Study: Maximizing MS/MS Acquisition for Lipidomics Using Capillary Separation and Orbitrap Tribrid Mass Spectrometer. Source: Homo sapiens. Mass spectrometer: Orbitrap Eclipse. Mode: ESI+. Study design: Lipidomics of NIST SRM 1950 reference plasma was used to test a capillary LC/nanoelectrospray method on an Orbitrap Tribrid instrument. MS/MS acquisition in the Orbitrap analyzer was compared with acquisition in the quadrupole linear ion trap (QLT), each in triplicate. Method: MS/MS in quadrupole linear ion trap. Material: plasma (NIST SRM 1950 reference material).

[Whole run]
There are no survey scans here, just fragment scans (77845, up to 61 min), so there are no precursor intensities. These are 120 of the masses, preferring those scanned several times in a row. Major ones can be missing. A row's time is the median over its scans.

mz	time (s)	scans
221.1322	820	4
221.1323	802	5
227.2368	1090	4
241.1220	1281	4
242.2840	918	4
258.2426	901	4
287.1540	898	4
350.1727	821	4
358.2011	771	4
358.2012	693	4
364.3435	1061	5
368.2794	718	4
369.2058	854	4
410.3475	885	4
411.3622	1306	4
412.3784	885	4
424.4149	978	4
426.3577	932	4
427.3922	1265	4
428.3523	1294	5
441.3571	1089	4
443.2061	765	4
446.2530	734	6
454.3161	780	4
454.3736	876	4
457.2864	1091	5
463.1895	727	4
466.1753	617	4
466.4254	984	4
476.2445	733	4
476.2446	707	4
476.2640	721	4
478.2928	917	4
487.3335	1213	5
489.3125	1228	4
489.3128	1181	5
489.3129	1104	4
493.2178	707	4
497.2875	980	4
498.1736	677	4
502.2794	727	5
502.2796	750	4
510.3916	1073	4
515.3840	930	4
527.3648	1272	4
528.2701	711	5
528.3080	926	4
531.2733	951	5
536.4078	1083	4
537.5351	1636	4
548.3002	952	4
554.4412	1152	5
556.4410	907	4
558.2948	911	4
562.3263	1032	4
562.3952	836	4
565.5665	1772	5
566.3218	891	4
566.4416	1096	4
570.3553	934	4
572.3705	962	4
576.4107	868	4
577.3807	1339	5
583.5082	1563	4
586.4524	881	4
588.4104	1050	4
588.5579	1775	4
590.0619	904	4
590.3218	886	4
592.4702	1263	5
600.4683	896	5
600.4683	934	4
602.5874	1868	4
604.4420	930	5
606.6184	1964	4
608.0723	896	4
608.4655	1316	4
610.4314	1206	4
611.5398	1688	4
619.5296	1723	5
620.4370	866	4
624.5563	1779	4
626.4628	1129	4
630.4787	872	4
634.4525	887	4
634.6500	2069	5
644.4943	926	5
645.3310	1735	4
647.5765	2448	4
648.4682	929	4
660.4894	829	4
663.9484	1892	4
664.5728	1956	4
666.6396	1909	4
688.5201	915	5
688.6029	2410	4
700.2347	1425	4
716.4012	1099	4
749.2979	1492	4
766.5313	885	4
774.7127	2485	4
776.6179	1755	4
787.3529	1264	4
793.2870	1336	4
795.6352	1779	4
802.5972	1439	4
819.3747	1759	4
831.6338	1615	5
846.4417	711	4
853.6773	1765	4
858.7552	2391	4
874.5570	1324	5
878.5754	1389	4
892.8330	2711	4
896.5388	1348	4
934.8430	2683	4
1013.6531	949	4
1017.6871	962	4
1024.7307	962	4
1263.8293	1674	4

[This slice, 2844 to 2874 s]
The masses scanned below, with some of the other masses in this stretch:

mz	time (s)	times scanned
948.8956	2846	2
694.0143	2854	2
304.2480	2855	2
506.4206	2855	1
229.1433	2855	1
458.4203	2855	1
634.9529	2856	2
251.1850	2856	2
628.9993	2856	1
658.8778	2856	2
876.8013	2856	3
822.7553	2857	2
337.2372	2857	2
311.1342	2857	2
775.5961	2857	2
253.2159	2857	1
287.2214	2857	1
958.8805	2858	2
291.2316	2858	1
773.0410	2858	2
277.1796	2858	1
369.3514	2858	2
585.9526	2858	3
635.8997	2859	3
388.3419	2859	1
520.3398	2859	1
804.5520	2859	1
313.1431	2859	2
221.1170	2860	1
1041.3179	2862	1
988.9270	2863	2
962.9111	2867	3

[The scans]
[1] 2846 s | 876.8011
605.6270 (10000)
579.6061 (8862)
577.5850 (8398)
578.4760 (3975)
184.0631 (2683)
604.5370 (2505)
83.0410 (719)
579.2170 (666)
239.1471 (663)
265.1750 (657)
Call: Assigned product ions: 579.6061 C39H79O2+, 578.4760 C35H64NO5+. Best ion formula, uncertain: C55H106NO6+.

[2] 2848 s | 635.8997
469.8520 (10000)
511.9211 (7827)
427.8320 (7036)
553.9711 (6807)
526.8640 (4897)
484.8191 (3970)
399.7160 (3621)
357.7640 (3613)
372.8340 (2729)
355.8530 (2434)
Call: Likely inorganic or metal-containing ion.

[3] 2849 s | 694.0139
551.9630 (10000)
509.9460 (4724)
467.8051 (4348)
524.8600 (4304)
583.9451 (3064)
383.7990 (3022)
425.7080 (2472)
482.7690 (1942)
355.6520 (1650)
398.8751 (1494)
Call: Likely inorganic or metal-containing ion.

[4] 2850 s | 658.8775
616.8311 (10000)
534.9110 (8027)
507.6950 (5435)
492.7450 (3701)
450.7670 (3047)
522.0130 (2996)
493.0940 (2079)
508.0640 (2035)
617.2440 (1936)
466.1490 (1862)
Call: Likely inorganic or metal-containing ion.

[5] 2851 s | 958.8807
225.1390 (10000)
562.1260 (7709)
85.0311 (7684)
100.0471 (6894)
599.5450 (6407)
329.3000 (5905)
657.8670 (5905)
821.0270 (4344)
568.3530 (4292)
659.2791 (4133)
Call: Best ion formula, uncertain: C61H116NO6+. Much of the strong signal is not assigned to this ion.

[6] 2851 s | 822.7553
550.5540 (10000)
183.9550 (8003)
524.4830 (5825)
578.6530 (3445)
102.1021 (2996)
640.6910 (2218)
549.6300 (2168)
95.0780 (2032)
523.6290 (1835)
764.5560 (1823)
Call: Assigned product ions: 550.5540 C36H72NO2+, 549.6300 C39H81+. Best ion formula, uncertain: C51H100NO6+. Much of the strong signal is not assigned to this ion.

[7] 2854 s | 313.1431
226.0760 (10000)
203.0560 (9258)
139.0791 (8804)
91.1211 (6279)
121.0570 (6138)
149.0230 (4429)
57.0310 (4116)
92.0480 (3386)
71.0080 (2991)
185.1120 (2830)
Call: Best ion formula, uncertain: C19H21O4+. Much of the strong signal is not assigned to this ion.

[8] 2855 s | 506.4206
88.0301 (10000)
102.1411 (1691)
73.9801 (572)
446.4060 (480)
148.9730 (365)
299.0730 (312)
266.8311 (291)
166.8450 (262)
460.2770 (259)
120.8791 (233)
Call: Best ion formula, uncertain: C31H56NO4+.

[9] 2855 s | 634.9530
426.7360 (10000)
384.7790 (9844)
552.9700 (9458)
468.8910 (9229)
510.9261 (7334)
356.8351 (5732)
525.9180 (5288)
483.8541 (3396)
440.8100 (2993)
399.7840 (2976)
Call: Likely inorganic or metal-containing ion.

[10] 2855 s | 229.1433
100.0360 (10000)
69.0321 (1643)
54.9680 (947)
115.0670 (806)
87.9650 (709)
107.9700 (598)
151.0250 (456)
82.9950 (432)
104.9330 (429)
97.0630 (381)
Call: Best ion formula, uncertain: C12H21O4+. Another ion of the same compound would help confirm this. Much of the strong signal is not assigned to this ion.

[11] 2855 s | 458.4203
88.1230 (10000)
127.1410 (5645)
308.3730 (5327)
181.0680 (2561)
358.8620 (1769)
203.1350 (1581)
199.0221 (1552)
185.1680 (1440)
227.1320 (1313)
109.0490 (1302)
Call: Best ion formula, uncertain: C27H56NO4+. A better scan would help confirm this. Much of the strong signal is not assigned to this ion.

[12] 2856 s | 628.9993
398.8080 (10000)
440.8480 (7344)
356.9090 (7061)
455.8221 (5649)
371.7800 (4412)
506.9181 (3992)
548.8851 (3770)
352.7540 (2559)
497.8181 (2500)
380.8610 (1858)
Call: Likely inorganic or metal-containing ion.

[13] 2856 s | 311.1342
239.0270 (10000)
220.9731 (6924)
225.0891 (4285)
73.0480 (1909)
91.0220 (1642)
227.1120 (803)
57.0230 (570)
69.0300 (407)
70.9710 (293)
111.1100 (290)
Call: Likely siloxane background ion. A better scan would help confirm this.

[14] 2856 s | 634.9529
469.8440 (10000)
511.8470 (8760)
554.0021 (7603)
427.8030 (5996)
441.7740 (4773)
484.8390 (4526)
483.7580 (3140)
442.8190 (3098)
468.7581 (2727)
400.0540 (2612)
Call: Likely inorganic or metal-containing ion.

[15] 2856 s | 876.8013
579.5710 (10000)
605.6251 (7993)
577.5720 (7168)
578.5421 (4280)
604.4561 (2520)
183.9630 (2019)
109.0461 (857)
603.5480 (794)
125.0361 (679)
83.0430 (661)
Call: Best ion formula, uncertain: C55H106NO6+.

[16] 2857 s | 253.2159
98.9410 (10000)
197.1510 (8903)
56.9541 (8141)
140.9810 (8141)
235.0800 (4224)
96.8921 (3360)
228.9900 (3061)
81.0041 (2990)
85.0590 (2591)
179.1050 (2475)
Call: Formula: undetermined. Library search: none.

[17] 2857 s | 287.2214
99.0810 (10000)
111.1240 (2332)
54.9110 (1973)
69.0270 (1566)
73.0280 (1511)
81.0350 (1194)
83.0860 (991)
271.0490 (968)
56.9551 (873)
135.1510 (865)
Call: Best ion formula, uncertain: C16H31O4+.

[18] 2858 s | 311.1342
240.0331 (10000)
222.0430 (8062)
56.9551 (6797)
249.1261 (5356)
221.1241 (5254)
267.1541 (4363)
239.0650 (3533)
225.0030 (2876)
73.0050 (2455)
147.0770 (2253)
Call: Likely siloxane background ion. A better scan would help confirm this.

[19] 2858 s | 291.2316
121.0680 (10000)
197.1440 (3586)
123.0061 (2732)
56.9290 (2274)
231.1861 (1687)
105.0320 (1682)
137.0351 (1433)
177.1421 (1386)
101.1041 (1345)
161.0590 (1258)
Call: Best ion formula, uncertain: C19H31O2+. Much of the strong signal is not assigned to this ion.

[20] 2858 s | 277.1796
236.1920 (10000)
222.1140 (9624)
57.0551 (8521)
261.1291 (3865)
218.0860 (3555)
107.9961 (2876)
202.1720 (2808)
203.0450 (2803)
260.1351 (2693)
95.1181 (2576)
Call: Best ion formula, uncertain: C17H25O3+. A better scan would help confirm this. Much of the strong signal is not assigned to this ion.

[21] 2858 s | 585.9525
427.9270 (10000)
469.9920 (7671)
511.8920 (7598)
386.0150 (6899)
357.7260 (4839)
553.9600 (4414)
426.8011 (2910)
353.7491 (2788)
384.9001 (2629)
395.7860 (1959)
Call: Likely inorganic or metal-containing ion.

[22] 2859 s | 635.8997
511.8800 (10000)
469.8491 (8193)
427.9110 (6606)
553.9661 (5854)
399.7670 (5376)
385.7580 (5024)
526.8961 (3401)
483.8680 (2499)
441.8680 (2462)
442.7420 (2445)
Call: Likely inorganic or metal-containing ion.

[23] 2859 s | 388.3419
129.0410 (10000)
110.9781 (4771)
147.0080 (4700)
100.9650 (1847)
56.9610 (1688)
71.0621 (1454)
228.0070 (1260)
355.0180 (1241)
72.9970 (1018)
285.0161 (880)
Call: Best ion formula, uncertain: C22H46NO4+.

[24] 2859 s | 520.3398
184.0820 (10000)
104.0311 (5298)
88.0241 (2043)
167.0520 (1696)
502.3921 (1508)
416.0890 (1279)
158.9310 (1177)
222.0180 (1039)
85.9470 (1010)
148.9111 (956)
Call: Best ion formula, uncertain: C26H51NO7P+. A better scan would help confirm this.

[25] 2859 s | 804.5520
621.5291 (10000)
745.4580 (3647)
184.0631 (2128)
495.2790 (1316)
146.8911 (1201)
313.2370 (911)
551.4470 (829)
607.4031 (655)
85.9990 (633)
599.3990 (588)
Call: Best ion formula, uncertain: C44H80NNaO8P+. A better scan would help confirm this.

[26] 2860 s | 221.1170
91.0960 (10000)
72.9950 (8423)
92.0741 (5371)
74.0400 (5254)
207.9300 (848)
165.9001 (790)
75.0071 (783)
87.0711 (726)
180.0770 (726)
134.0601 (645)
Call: Best ion formula, uncertain: C13H17O3+. May be an in-source fragment. Much of the strong signal is not assigned to this ion.

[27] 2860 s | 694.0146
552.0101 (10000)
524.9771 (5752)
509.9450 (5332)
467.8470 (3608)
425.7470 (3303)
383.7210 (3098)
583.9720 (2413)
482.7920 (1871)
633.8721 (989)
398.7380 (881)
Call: Likely inorganic or metal-containing ion.

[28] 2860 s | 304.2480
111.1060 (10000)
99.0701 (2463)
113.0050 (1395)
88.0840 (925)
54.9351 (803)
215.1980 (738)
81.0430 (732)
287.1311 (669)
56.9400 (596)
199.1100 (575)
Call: Best ion formula, uncertain: C16H34NO4+. Another ion of the same compound would help confirm this. Much of the strong signal is not assigned to this ion.

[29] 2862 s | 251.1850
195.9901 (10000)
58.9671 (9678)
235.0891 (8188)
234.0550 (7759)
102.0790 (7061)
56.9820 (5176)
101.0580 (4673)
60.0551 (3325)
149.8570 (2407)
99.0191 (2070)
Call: Formula: undetermined. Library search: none.

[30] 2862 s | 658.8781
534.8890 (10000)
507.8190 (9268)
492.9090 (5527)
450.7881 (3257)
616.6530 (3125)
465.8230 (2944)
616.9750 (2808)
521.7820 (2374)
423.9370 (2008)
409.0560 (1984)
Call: Likely inorganic or metal-containing ion.

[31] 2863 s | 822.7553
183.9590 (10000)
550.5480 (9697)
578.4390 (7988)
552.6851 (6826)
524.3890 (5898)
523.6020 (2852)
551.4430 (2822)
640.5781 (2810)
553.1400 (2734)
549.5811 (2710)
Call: Best ion formula, uncertain: C51H100NO6+. Much of the strong signal is not assigned to this ion.

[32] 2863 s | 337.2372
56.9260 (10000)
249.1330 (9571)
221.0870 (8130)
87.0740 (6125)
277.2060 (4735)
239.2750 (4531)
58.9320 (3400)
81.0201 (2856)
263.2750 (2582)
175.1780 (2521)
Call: Best ion formula, uncertain: C20H33O4+. Much of the strong signal is not assigned to this ion.

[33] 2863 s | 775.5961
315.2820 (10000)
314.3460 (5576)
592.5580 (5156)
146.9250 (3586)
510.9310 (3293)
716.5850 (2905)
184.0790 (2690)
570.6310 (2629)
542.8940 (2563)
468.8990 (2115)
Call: Best ion formula, uncertain: C42H84N2O8P+. Much of the strong signal is not assigned to this ion.

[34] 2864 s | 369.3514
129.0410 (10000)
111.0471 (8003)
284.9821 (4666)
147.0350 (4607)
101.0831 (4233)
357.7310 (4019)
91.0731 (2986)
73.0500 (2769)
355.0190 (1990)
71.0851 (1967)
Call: Best ion formula, uncertain: C27H45+. May be an in-source fragment. Much of the strong signal is not assigned to this ion.

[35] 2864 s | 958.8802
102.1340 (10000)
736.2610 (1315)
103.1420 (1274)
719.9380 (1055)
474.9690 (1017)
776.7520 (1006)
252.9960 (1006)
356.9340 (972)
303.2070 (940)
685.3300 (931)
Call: Best ion formula, uncertain: C61H116NO6+. Much of the strong signal is not assigned to this ion.

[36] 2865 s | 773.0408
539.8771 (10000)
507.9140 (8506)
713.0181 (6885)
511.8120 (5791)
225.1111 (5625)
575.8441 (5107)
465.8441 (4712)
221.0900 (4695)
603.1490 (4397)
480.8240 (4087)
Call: Mass differences fit C2H4O2 to 713.0181. Formula: undetermined. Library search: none.

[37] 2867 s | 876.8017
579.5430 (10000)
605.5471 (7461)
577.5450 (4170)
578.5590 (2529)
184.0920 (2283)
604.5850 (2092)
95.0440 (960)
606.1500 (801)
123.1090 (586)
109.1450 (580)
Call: Best ion formula, uncertain: C55H106NO6+.

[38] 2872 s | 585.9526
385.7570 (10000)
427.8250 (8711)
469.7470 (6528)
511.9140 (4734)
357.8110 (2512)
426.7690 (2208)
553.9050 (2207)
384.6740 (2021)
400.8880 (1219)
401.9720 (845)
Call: Likely inorganic or metal-containing ion.

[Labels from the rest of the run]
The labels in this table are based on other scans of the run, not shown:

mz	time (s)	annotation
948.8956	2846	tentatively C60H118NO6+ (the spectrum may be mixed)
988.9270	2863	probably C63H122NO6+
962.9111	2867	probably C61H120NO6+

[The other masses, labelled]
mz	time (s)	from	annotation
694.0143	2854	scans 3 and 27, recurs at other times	probably an inorganic or metal-containing ion (perhaps background, or a peak's tail)
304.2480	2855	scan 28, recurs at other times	tentatively C16H34NO4+ (the spectrum may be mixed) (perhaps background, or a peak's tail)
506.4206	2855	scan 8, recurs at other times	tentatively C31H56NO4+ (perhaps background, or a peak's tail)
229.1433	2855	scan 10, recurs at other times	tentatively C12H21O4+ (the spectrum may be mixed) (perhaps background, or a peak's tail)
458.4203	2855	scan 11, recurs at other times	tentatively C27H56NO4+ (the spectrum may be mixed) (perhaps background, or a peak's tail)
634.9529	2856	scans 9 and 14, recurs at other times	probably an inorganic or metal-containing ion (perhaps background, or a peak's tail)
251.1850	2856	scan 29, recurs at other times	unassigned (perhaps background, or a peak's tail)
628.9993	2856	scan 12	probably an inorganic or metal-containing ion
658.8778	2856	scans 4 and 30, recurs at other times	probably an inorganic or metal-containing ion (perhaps background, or a peak's tail)
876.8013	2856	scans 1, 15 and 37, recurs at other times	tentatively C55H106NO6+ (perhaps background, or a peak's tail)
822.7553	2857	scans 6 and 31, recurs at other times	tentatively C51H100NO6+ (the spectrum may be mixed) (perhaps background, or a peak's tail)
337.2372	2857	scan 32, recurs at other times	tentatively C20H33O4+ (the spectrum may be mixed) (perhaps background, or a peak's tail)
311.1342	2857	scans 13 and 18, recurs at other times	probably a siloxane background ion (perhaps background, or a peak's tail)
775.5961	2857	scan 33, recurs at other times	tentatively C42H84N2O8P+ (the spectrum may be mixed) (perhaps background, or a peak's tail)
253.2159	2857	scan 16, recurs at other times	unassigned (perhaps background, or a peak's tail)
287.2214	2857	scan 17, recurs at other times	tentatively C16H31O4+ (perhaps background, or a peak's tail)
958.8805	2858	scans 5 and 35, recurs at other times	tentatively C61H116NO6+ (the spectrum may be mixed) (perhaps background, or a peak's tail)
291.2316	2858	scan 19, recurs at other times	tentatively C19H31O2+ (the spectrum may be mixed) (perhaps background, or a peak's tail)
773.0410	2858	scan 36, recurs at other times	unassigned (perhaps background, or a peak's tail)
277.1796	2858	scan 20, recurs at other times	tentatively C17H25O3+ (the spectrum may be mixed) (perhaps background, or a peak's tail)
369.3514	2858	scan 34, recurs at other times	tentatively C27H45+ (the spectrum may be mixed) (perhaps background, or a peak's tail)
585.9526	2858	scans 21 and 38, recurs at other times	probably an inorganic or metal-containing ion (perhaps background, or a peak's tail)
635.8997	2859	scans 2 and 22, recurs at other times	probably an inorganic or metal-containing ion (perhaps background, or a peak's tail)
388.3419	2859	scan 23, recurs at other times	tentatively C22H46NO4+ (perhaps background, or a peak's tail)
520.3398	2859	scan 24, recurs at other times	tentatively C26H51NO7P+ (perhaps background, or a peak's tail)
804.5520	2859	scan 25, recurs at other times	tentatively C44H80NNaO8P+ (perhaps background, or a peak's tail)
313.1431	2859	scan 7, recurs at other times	tentatively C19H21O4+ (the spectrum may be mixed) (perhaps background, or a peak's tail)
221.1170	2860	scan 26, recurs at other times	tentatively C13H17O3+ (the spectrum may be mixed) (perhaps background, or a peak's tail)
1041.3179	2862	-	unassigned